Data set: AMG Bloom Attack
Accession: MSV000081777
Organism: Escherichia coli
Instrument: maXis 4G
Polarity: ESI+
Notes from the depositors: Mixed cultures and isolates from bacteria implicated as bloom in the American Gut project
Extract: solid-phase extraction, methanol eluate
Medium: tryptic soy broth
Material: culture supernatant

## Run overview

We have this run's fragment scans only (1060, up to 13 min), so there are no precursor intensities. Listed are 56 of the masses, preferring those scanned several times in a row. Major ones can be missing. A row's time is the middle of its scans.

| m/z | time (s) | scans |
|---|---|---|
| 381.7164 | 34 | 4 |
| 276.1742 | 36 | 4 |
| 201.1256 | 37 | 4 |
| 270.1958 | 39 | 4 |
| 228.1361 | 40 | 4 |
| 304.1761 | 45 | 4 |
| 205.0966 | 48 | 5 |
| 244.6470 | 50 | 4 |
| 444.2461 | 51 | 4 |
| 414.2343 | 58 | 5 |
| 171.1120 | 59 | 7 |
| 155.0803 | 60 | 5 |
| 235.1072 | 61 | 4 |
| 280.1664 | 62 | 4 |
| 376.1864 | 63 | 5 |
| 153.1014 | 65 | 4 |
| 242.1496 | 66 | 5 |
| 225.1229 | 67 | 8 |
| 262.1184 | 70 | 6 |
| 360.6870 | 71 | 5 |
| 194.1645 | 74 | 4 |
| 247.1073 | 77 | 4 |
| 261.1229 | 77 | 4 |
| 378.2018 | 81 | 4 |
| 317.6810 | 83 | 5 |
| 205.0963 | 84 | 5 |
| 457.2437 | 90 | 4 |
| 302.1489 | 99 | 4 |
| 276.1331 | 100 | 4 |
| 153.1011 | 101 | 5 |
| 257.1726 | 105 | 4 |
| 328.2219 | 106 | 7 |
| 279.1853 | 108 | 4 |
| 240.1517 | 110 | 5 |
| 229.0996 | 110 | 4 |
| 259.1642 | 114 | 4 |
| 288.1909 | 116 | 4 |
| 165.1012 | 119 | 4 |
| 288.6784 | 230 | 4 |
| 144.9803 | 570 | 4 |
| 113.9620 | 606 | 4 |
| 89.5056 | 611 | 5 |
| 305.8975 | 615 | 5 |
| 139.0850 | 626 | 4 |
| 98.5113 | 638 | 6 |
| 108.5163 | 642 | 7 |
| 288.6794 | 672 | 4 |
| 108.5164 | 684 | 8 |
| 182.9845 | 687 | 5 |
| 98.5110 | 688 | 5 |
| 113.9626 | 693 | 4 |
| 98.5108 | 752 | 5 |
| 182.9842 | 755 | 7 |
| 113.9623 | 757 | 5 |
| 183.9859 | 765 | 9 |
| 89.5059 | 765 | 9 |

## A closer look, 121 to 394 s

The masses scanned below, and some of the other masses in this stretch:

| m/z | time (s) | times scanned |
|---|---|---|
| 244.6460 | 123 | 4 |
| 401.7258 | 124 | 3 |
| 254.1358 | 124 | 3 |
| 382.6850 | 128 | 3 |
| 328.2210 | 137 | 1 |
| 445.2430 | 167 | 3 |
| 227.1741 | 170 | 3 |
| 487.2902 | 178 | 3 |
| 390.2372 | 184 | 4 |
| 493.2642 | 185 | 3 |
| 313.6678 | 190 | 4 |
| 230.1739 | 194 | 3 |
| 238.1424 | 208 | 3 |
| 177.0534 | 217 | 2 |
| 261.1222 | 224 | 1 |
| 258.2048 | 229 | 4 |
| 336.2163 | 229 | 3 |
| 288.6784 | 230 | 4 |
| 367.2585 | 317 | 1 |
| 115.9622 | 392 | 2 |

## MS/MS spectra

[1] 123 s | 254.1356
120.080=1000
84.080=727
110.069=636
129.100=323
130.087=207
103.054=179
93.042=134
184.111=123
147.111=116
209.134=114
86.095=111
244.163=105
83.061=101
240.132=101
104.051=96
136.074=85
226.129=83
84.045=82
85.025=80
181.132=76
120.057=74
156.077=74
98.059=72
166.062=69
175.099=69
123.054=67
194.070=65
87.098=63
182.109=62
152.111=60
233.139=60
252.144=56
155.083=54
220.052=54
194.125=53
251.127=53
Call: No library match. No confident formula. Fragments with one fitting formula: 130.087 C6H12NO2+, 86.095 C5H12N+, 84.080 C5H10N+, 84.045 C4H6NO+, 83.061 C4H7N2+. Commonly read as 84.080 (lysine or pipecolate immonium), though other structures fit.

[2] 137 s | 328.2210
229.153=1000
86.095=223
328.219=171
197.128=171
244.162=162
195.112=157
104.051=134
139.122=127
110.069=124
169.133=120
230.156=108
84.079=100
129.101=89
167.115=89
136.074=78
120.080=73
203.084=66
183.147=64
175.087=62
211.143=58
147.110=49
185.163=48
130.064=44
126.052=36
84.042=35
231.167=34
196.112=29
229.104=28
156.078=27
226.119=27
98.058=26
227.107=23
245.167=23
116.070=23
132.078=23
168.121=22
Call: C16H30N3O4+; most likely C16H29N3O4 as [M+H]+. No structure assigned. Class: Carboxylic acids and derivatives.
Peak assignments: 328.219 precursor | 244.162 C11H22N3O3+ loss of C5H8O | 229.153 C11H21N2O3+ loss of C5H9NO | 211.143 C11H19N2O2+ loss of C5H11NO2 | 197.128 C10H17N2O2+ loss of C6H13NO2 | 195.112 C10H15N2O2+ loss of C6H15NO2 | 185.163 C10H21N2O+ loss of C6H9NO3 | 183.147 C10H19N2O+ loss of C6H11NO3 | 169.133 C9H17N2O+ loss of C7H13NO3 | 139.122 C8H15N2+ loss of C8H15NO4 | 136.074 C8H10NO+ loss of C8H20N2O3 | 130.064 C9H8N+ | 129.101 C6H13N2O+ loss of C10H17NO3 | 120.080 C8H10N+ | 86.095 C5H12N+ | 84.079 C5H10N+

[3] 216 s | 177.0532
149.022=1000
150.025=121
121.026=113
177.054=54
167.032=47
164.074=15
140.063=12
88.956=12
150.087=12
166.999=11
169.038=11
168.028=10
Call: The ion is C10H9O3+. This scan alone may not settle the call.
Chance of each structure for C10H10O4 [M+H-H2O]+: Monoethyl phthalate, CCOC(=O)c1ccccc1C(=O)O (32%) | other (68%)
Peak assignments: 177.054 precursor | 149.022 C8H5O3+ loss of C2H4

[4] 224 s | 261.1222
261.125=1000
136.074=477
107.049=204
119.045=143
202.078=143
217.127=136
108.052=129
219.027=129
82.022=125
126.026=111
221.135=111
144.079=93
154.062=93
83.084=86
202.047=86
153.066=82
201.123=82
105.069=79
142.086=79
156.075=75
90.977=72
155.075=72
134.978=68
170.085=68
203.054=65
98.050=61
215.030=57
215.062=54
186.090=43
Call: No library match. No confident formula. Losses from the precursor: C3H9N to 202.047. Fragments with one fitting formula: 83.084 C6H11+.

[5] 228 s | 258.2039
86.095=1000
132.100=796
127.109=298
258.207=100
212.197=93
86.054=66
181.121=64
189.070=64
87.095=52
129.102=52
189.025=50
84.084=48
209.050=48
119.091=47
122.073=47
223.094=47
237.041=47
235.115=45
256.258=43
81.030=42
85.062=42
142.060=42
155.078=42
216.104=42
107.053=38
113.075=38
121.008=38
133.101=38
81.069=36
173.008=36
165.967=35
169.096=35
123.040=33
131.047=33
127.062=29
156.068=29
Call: C14H28NO3+; most likely C14H27NO3 as [M+H]+. No structure assigned. This scan alone may not settle the call.
Peak assignments: 258.207 precursor | 181.121 C11H17O2+ | 132.100 C6H14NO2+ loss of C8H14O | 86.095 C5H12N+ loss of C9H16O3

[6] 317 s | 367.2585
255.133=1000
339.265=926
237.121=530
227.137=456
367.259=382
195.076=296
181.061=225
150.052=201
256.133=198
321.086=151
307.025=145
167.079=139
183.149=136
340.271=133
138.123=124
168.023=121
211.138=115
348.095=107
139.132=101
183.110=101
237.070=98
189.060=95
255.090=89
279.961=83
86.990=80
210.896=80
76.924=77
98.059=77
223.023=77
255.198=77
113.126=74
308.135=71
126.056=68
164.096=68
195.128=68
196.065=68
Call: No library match. Candidate ion formulas, none certain: C20H35N2O4+, score 0.25.

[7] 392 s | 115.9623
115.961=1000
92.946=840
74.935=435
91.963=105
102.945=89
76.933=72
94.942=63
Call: Reads as inorganic or metal-containing ion. This scan alone may not settle the call.

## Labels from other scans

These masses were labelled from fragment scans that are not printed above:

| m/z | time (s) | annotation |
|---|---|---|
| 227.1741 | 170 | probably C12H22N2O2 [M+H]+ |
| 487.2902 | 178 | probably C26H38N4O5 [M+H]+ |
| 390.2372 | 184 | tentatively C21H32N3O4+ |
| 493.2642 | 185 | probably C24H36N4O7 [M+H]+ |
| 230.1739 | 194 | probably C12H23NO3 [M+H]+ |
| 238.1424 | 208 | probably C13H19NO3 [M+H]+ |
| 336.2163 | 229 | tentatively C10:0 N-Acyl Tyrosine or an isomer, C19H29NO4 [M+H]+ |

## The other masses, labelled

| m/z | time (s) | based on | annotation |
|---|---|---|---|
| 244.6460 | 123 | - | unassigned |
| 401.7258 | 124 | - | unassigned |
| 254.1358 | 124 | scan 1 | unassigned |
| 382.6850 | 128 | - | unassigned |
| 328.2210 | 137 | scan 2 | probably C16H29N3O4 [M+H]+ |
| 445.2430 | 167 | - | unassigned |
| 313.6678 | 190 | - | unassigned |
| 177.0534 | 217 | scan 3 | probably C10H9O3+ |
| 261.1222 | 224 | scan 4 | unassigned |
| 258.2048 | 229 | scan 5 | probably C14H27NO3 [M+H]+ |
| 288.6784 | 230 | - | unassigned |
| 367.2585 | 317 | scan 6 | unassigned |
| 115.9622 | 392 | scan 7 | probably an inorganic or metal-containing ion |